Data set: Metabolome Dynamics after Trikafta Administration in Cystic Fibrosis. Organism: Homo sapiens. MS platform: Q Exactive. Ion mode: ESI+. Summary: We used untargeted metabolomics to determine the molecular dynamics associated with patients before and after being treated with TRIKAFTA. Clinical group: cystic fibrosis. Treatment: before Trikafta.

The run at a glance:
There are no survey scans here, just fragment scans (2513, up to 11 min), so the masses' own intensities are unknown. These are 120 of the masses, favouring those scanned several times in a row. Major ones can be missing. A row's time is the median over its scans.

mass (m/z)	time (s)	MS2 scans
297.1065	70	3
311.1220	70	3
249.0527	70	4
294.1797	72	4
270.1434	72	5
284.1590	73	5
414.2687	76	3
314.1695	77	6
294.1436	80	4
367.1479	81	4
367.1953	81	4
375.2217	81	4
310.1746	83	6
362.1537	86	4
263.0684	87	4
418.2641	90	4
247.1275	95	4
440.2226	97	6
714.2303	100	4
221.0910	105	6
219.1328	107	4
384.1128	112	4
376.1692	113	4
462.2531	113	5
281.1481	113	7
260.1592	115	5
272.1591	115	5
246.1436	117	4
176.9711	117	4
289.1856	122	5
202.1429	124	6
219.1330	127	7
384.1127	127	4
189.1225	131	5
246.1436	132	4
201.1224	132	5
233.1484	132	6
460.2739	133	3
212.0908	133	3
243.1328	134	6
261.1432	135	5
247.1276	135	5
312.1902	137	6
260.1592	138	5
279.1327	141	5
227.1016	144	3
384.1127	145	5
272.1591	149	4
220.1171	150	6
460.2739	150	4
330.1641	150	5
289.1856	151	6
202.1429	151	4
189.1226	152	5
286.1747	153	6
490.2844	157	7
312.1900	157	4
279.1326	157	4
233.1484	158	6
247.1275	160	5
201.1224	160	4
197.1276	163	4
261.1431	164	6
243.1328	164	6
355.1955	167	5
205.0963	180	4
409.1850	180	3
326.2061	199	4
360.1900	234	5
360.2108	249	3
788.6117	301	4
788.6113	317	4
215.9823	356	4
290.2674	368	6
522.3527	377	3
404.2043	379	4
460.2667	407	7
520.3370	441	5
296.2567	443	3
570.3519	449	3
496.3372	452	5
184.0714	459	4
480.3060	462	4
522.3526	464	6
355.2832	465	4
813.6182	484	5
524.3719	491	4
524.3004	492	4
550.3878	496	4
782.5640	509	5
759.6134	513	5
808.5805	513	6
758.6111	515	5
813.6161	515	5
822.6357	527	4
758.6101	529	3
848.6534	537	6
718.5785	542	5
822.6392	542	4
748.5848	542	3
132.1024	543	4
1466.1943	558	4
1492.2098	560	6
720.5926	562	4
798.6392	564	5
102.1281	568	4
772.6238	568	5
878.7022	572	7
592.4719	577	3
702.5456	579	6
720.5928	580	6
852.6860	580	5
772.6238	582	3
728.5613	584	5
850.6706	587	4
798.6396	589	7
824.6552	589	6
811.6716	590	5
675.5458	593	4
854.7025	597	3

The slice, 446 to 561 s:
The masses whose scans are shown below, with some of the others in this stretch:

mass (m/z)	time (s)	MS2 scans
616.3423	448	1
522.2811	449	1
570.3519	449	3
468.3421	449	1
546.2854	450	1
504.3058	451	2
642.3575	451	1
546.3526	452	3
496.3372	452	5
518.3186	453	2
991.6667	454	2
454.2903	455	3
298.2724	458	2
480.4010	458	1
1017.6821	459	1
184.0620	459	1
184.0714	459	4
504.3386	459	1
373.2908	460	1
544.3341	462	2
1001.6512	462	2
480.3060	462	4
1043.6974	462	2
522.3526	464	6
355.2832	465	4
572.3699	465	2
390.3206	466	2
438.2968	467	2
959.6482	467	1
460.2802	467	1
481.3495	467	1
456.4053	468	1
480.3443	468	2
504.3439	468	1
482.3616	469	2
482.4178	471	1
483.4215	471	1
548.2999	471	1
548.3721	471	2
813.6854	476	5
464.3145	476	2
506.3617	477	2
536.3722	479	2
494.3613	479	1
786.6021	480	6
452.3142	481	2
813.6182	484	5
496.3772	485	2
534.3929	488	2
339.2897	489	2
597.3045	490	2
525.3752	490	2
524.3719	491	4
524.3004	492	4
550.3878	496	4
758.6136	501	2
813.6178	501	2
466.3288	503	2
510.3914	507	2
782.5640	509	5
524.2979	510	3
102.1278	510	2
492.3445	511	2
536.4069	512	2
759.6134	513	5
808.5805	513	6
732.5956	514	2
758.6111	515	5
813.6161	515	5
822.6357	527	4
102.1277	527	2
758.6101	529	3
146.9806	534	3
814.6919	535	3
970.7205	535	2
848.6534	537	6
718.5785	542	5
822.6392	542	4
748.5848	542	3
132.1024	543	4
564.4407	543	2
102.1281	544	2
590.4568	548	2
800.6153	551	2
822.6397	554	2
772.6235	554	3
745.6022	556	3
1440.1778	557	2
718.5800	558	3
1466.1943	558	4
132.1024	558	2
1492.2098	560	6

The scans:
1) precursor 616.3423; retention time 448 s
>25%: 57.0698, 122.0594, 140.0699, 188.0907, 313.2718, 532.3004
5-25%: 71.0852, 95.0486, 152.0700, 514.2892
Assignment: C27H55NO12P+; most likely C27H54NO12P as [M+H]+. No structure assigned. Estimated probability 0.94.
Structure candidates for C27H54NO12P [M+H]+, most likely first:
CCCCCCCCCCCCCCCC(=O)OCC(O)COP(=O)(O)OCCNCC1(O)OCC(O)C(O)C1O 0.24
CCCCCCCCCCCCCCCC(=O)OC(CO)COP(=O)(O)OCCNCC1(O)OCC(O)C(O)C1O 0.09
other 0.67
Peaks:
532.3004 = C26H47NO8P+
514.2892 = C26H45NO7P+
313.2718 = C19H37O3+
188.0907 = C8H14NO4+
152.0700 = C8H10NO2+
140.0699 = C7H10NO2+
122.0594 = C7H8NO+
95.0486 = C6H7O+
71.0852 = C5H11+
57.0698 = C4H9+

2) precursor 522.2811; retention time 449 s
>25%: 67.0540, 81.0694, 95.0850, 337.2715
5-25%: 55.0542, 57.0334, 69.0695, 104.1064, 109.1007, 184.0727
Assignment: Probably LPS 18:2, C24H44NO9P, as [M+H]+. Estimated probability 0.83.
Peaks:
337.2715 = C21H37O3+
184.0727 = C5H15NO4P+
109.1007 = C8H13+
104.1064 = C5H14NO+
95.0850 = C7H11+
81.0694 = C6H9+
69.0695 = C5H9+
67.0540 = C5H7+
57.0334 = C3H5O+
55.0542 = C4H7+

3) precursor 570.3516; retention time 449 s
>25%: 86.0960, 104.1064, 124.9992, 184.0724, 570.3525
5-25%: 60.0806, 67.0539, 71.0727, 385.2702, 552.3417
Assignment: C30H53NO7P+; most likely C30H52NO7P as [M+H]+. No structure assigned. Estimated probability 0.89.
Peaks:
570.3525 = C30H53NO7P+ precursor
552.3417 = C30H51NO6P+ (loss of H2O)
184.0724 = C5H15NO4P+
124.9992 = C2H6O4P+
104.1064 = C5H14NO+
86.0960 = C5H12N+
67.0539 = C5H7+
60.0806 = C3H10N+

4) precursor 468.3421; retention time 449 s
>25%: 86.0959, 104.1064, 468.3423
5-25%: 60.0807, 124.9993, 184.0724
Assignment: The ion is C23H51NO6P+. Estimated probability 1.00. Likely class: Glycerophospholipids. May be an in-source fragment.
Peaks:
468.3423 = C23H51NO6P+ precursor
184.0724 = C5H15NO4P+
124.9993 = C2H6O4P+
104.1064 = C5H14NO+
86.0959 = C5H12N+
60.0807 = C3H10N+

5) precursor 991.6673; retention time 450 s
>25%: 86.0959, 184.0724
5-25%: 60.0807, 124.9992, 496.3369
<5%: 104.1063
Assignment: Ion formula probably C48H101N2O14P2+. Estimated probability 0.73.
Peaks:
184.0724 = C5H15NO4P+
124.9992 = C2H6O4P+
104.1063 = C5H14NO+
86.0959 = C5H12N+
60.0807 = C3H10N+

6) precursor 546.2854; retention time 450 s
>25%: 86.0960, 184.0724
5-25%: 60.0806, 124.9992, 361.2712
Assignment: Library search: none. Ranked ion formulas (unconfirmed): C24H45NNaO11+, score 0.30. Small ions: 86.0960 C5H12N+, 60.0806 C3H10N+.

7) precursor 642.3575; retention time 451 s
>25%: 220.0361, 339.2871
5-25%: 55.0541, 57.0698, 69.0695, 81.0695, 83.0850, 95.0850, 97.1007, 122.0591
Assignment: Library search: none. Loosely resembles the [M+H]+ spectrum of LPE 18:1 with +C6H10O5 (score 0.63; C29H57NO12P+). Formula: undetermined. Small ions: 97.1007 C7H13+, 95.0850 C7H11+, 83.0850 C6H11+, 81.0695 C6H9+, 69.0695 C5H9+, 57.0698 C4H9+, 55.0541 C4H7+.

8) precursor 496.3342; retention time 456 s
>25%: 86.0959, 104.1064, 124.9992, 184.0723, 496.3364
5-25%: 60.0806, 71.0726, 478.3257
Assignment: The ion is C24H51NO7P+. Estimated probability 1.00.
Peaks:
496.3364 = C24H51NO7P+ precursor
478.3257 = C24H49NO6P+ (loss of H2O)
184.0723 = C5H15NO4P+
124.9992 = C2H6O4P+
104.1064 = C5H14NO+
86.0959 = C5H12N+
60.0806 = C3H10N+

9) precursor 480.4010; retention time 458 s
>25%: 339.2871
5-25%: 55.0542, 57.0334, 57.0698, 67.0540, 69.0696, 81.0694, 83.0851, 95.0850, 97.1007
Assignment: Ion formula probably C27H55NNaO4+. This ion alone may not settle the call. Estimated probability 0.54.
Peaks:
339.2871 = C21H39O3+
97.1007 = C7H13+
95.0850 = C7H11+
83.0851 = C6H11+
81.0694 = C6H9+
69.0696 = C5H9+
67.0540 = C5H7+
57.0698 = C4H9+
57.0334 = C3H5O+
55.0542 = C4H7+

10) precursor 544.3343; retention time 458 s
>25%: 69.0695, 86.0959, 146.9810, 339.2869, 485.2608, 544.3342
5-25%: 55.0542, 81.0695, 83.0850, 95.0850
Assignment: Probably LPC 18:1, C26H52NO7P, as [M+Na]+. Estimated probability 0.89.
Peaks:
544.3342 = C26H52NNaO7P+ precursor
485.2608 = C23H43NaO7P+ (loss of C3H9N)
146.9810 = C2H5NaO4P+
95.0850 = C7H11+
86.0959 = C5H12N+
83.0850 = C6H11+
81.0695 = C6H9+
69.0695 = C5H9+
55.0542 = C4H7+

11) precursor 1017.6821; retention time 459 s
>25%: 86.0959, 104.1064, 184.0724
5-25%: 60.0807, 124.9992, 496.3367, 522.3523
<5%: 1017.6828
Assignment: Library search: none. Formula: undetermined. Small ions: 104.1064 C5H14NO+, 86.0959 C5H12N+, 60.0807 C3H10N+. Often a marker: 104.1064 (choline); isomers are possible.

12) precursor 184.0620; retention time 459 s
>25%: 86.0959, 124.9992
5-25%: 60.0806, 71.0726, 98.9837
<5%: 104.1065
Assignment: Ion formula probably C5H14NO4S+. The call may need more than this one scan. Estimated probability 0.66.
Structure candidates for C5H13NO4S [M+H]+, most likely first:
choline sulfate, C[N+](C)(C)CCOS(=O)(=O)[O-] 0.45
other 0.55
Peaks:
104.1065 = C5H14NO+ (loss of SO3)
86.0959 = C5H12N+ (loss of H2O4S)
60.0806 = C3H10N+

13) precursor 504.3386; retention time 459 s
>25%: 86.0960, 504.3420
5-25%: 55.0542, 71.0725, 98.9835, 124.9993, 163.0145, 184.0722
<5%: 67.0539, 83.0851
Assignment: Ion formula probably C26H51NO6P+. Estimated probability 0.84. Likely class: Glycerophospholipids.
Peaks:
504.3420 = C26H51NO6P+ precursor
184.0722 = C5H15NO4P+
163.0145 = C5H8O4P+
124.9993 = C2H6O4P+
98.9835 = H4O4P+
86.0960 = C5H12N+
83.0851 = C6H11+
67.0539 = C5H7+
55.0542 = C4H7+

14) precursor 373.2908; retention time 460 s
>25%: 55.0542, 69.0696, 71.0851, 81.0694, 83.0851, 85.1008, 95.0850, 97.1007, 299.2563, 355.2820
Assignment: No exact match. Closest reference: MG 14:0 ([M+H]+ 303.2530), shifted by +70.0419 (+C4H6O). That gives C21H40O5 ([M+H]+). The link is tentative.
Peaks:
355.2820 = C21H39O4+ (loss of H2O)
299.2563 = C18H35O3+ (loss of C3H6O2)
97.1007 = C7H13+
95.0850 = C7H11+
85.1008 = C6H13+
83.0851 = C6H11+
81.0694 = C6H9+
71.0851 = C5H11+
69.0696 = C5H9+
55.0542 = C4H7+

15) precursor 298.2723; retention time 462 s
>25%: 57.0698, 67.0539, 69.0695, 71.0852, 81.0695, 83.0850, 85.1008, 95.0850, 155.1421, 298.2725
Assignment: The ion is C18H36NO2+. Estimated probability 1.00.
Peaks:
298.2725 = C18H36NO2+ precursor
155.1421 = C10H19O+
95.0850 = C7H11+
85.1008 = C6H13+
83.0850 = C6H11+
81.0695 = C6H9+
71.0852 = C5H11+
69.0695 = C5H9+
67.0539 = C5H7+
57.0698 = C4H9+

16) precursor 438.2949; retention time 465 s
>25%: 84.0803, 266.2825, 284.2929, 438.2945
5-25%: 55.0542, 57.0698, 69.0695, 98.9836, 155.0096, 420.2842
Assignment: C21H44NO6P, [M+H]+: LPE O-16:1 or an isomer (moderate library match).
Peaks:
438.2945 = C21H45NO6P+ precursor
420.2842 = C21H43NO5P+ (loss of H2O)
284.2929 = C18H38NO+
266.2825 = C18H36N+
155.0096 = C3H8O5P+
98.9836 = H4O4P+
84.0803 = C5H10N+

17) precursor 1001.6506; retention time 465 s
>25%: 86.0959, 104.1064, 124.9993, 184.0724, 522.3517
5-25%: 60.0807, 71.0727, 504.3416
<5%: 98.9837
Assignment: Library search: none. Formula: undetermined. Small ions: 104.1064 C5H14NO+, 86.0959 C5H12N+, 60.0807 C3H10N+. Often a marker: 104.1064 (choline); isomers are possible.

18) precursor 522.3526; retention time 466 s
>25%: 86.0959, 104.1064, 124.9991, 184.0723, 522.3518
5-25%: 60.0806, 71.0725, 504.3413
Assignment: Comes out with scan 10, and together they fit one molecule, C26H52NO7P, as [M+Na]+ there and [M+H]+ here. Level 3: LPC 18:1 | C26H52NO7P | [M+H]+.
Peaks:
522.3518 = C26H53NO7P+ precursor
504.3413 = C26H51NO6P+ (loss of H2O)
184.0723 = C5H15NO4P+
124.9991 = C2H6O4P+
104.1064 = C5H14NO+
86.0959 = C5H12N+
60.0806 = C3H10N+

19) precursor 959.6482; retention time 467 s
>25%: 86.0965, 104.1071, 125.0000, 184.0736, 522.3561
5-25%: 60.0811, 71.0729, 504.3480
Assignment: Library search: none. Formula: undetermined. Small ions: 104.1071 C5H14NO+, 86.0965 C5H12N+, 60.0811 C3H10N+. Often a marker: 104.1071 (choline); isomers are possible.

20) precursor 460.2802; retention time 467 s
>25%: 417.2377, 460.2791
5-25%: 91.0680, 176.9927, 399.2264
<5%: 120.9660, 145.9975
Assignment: Appears at about the same time as scan 16, and together they fit one molecule, C21H44NO6P, as [M+H]+ there and [M+Na]+ here. Tentatively the lipid LPE O-16:1 (C21H44NO6P, [M+Na]+). Estimated probability 0.53.
Peaks:
460.2791 = C21H44NNaO6P+ precursor
417.2377 = C19H39NaO6P+ (loss of C2H5N)
399.2264 = C19H37NaO5P+ (loss of C2H7NO)
145.9975 = C2H6NNaO3P+

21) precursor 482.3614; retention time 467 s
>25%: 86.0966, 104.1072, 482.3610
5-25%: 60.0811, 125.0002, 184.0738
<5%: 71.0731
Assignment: Tentatively the lipid LPC O-16:0 (C24H52NO6P, [M+H]+). Estimated probability 0.68.
Peaks:
482.3610 = C24H53NO6P+ precursor
104.1072 = C5H14NO+
86.0966 = C5H12N+
60.0811 = C3H10N+

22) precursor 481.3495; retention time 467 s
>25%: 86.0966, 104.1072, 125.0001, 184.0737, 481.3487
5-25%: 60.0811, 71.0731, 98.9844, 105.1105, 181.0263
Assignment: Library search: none. Formula: undetermined. Small ions: 104.1072 C5H14NO+, 86.0966 C5H12N+, 60.0811 C3H10N+. Often a marker: 104.1072 (choline); isomers are possible.

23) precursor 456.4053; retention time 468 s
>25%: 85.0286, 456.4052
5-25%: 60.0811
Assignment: The ion is C27H54NO4+. Estimated probability 1.00.
Peaks:
456.4052 = C27H54NO4+ precursor
85.0286 = C4H5O2+
60.0811 = C3H10N+

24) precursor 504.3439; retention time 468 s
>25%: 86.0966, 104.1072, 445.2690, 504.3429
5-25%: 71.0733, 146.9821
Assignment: Comes out with scan 21, and the two masses fit one molecule, C24H52NO6P, as [M+H]+ there and [M+Na]+ here. Going by this scan only: Ion formula probably C26H51NO6P+. This ion alone may not settle the call. Estimated probability 0.72.
Peaks:
504.3429 = C26H51NO6P+ precursor
445.2690 = C23H42O6P+ (loss of C3H9N)
104.1072 = C5H14NO+
86.0966 = C5H12N+

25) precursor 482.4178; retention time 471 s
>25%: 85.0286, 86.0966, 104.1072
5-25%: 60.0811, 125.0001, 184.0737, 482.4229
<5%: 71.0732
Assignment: The ion is C29H56NO4+. This scan alone may not settle the call. Estimated probability 0.97.
Peaks:
482.4229 = C29H56NO4+ precursor
104.1072 = C5H14NO+
86.0966 = C5H12N+
85.0286 = C4H5O2+
60.0811 = C3H10N+

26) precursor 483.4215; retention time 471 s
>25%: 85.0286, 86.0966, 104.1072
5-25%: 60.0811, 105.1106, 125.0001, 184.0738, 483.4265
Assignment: The ion is C29H56NO4+. Estimated probability 0.97. Likely class: Fatty Acyls. The selected precursor is its M+1 isotope peak.

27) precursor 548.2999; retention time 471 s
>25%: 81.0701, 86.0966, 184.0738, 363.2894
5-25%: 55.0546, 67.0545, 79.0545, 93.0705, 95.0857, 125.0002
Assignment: [M+H]+ of LPS 20:3, C26H46NO9P. Estimated probability 0.91.
Peaks:
363.2894 = C23H39O3+
95.0857 = C7H11+
86.0966 = C5H12N+
81.0701 = C6H9+
79.0545 = C6H7+
67.0545 = C5H7+
55.0546 = C4H7+

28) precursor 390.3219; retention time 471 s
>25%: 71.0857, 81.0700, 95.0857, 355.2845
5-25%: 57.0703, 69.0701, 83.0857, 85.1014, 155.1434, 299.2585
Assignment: The ion is C21H44NO5+. Estimated probability 1.00.
Peaks:
299.2585 = C21H33N+•
95.0857 = C7H11+
85.1014 = C6H13+
83.0857 = C6H11+
81.0700 = C6H9+
71.0857 = C5H11+
69.0701 = C5H9+
57.0703 = C4H9+

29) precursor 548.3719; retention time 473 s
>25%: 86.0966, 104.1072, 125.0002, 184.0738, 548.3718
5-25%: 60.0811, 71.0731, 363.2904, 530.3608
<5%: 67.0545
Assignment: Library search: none. Formula: undetermined. Small ions: 104.1072 C5H14NO+, 86.0966 C5H12N+, 60.0811 C3H10N+. Often a marker: 104.1072 (choline); isomers are possible.

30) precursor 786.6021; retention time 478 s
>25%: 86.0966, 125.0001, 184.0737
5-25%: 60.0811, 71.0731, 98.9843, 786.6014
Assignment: The ion is C44H85NO8P+. Estimated probability 1.00. Likely class: Glycerophospholipids.
Peaks:
786.6014 = C44H85NO8P+ precursor
125.0001 = C2H6O4P+
98.9843 = H4O4P+
86.0966 = C5H12N+
60.0811 = C3H10N+

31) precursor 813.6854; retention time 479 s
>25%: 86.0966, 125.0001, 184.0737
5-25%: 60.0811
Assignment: [M+H]+ of SM 42:2;O2, C47H93N2O6P. Estimated probability 1.00.
Peaks:
125.0001 = C2H6O4P+
86.0966 = C5H12N+
60.0811 = C3H10N+

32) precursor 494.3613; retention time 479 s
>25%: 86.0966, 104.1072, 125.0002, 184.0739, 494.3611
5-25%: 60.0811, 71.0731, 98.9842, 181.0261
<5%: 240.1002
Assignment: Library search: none. Formula: undetermined. Small ions: 104.1072 C5H14NO+, 86.0966 C5H12N+, 60.0811 C3H10N+. Often a marker: 104.1072 (choline); isomers are possible.

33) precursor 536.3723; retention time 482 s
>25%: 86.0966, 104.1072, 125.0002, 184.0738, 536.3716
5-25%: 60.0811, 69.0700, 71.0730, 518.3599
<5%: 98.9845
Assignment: C27H55NO7P+; most likely C27H54NO7P as [M+H]+. No structure assigned. Estimated probability 0.99. Likely class: Glycerophospholipids.
Structure candidates for C27H54NO7P [M+H]+, most likely first:
CCCCCCC1CC1CCCCCCCCCC(=O)OCC(O)COP(=O)([O-])OCC[N+](C)(C)C 0.13
other 0.87
Peaks:
536.3716 = C27H55NO7P+ precursor
518.3599 = C27H53NO6P+ (loss of H2O)
104.1072 = C5H14NO+
98.9845 = H4O4P+
86.0966 = C5H12N+
69.0700 = C5H9+
60.0811 = C3H10N+

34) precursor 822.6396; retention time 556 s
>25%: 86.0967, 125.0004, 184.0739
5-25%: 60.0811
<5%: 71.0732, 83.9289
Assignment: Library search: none. Formula: undetermined. Small ions: 86.0967 C5H12N+, 60.0811 C3H10N+.

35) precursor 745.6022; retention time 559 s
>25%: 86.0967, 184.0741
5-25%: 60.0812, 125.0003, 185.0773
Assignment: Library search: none. Formula: undetermined. Small ions: 86.0967 C5H12N+, 60.0812 C3H10N+.

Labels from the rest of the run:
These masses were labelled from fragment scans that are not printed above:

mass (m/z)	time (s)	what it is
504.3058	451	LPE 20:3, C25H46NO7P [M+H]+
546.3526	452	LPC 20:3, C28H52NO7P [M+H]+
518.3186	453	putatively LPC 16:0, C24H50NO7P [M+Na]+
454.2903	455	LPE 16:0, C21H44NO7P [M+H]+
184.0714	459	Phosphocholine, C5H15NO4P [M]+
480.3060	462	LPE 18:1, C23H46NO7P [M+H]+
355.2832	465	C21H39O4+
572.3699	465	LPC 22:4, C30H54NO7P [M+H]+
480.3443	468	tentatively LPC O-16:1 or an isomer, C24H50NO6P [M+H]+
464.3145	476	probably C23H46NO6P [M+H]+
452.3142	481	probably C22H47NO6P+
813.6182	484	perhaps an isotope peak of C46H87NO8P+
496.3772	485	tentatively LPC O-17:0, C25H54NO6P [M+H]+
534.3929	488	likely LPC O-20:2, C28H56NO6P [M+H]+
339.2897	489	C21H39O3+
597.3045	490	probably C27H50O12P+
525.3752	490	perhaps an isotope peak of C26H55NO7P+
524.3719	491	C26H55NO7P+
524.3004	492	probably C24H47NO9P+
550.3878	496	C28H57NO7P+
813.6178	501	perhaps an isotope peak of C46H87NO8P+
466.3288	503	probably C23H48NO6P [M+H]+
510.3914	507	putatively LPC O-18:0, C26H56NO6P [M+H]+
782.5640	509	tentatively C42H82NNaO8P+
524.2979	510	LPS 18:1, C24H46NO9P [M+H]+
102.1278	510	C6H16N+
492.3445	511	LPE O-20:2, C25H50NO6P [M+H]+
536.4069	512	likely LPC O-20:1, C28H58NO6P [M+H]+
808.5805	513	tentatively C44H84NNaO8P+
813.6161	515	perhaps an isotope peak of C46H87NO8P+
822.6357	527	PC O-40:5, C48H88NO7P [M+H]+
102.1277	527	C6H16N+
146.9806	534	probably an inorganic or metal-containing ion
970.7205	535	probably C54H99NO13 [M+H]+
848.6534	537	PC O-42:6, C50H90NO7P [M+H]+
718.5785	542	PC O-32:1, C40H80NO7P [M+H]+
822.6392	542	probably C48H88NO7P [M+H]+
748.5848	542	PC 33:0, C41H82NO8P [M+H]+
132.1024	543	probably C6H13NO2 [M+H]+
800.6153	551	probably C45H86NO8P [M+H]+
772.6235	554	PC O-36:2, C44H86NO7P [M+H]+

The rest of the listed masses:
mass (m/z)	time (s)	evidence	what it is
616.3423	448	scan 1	probably C27H54NO12P [M+H]+
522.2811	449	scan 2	likely LPS 18:2, C24H44NO9P [M+H]+
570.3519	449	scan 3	probably C30H52NO7P [M+H]+
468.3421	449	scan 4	C23H51NO6P+
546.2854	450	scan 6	unassigned
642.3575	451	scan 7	unassigned
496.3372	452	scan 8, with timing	probably [M+H]+ of the molecule that gives 518.3186 (putatively LPC 16:0)
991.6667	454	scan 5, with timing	probably [2M+H]+ of the molecule that gives 518.3186 (putatively LPC 16:0)
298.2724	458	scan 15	C18H36NO2+
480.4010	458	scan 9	tentatively C27H55NNaO4+
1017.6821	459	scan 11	unassigned
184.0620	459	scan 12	tentatively C5H14NO4S+
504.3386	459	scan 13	tentatively C26H51NO6P+
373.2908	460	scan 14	probably C21H40O5 [M+H]+
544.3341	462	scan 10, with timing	probably [M+Na]+ of the molecule that gives 522.3526 (LPC 18:1)
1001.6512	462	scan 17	unassigned
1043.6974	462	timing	probably [2M+H]+ of the molecule that gives 522.3526 (LPC 18:1)
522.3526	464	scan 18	LPC 18:1, C26H52NO7P [M+H]+
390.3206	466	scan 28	C21H44NO5+
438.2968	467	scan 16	tentatively LPE O-16:1 or an isomer, C21H44NO6P [M+H]+
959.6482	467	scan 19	unassigned
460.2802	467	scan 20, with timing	probably [M+Na]+ of the molecule that gives 438.2968 (tentatively LPE O-16:1 or an isomer)
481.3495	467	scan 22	unassigned
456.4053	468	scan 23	C27H54NO4+
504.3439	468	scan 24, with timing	probably [M+H-H2O]+ of the molecule that gives 522.3526 (LPC 18:1)
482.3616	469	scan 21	tentatively LPC O-16:0, C24H52NO6P [M+H]+
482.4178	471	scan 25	probably C29H56NO4+
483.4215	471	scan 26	perhaps an isotope peak of C29H56NO4+
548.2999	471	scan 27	LPS 20:3, C26H46NO9P [M+H]+
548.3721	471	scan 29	unassigned
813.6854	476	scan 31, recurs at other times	SM 42:2;O2, C47H93N2O6P [M+H]+ (perhaps background, or a peak's tail)
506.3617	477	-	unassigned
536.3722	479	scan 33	probably C27H54NO7P [M+H]+
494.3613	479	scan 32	unassigned
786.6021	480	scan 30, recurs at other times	C44H85NO8P+ (perhaps background, or a peak's tail)
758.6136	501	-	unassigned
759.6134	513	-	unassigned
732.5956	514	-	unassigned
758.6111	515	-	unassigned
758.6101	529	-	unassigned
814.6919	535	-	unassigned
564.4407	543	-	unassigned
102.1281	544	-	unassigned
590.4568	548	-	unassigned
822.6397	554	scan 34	unassigned
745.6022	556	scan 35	unassigned
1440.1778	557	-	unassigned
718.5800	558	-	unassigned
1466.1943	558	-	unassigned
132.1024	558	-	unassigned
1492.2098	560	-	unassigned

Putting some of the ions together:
- At 453 s, 3 masses probably come from one molecule, putatively LPC 16:0 (C24H50NO7P): 518.3186 [M+Na]+, 496.3372 [M+H]+ and 991.6667 [2M+H]+.
- At 464 s, 4 masses probably come from one molecule, LPC 18:1 (C26H52NO7P): 522.3526 [M+H]+, 544.3341 [M+Na]+, 504.3439 [M+H-H2O]+ and 1043.6974 [2M+H]+.
- At 467 s, 2 masses probably come from one molecule, tentatively LPE O-16:1 or an isomer (C21H44NO6P): 438.2968 [M+H]+ and 460.2802 [M+Na]+.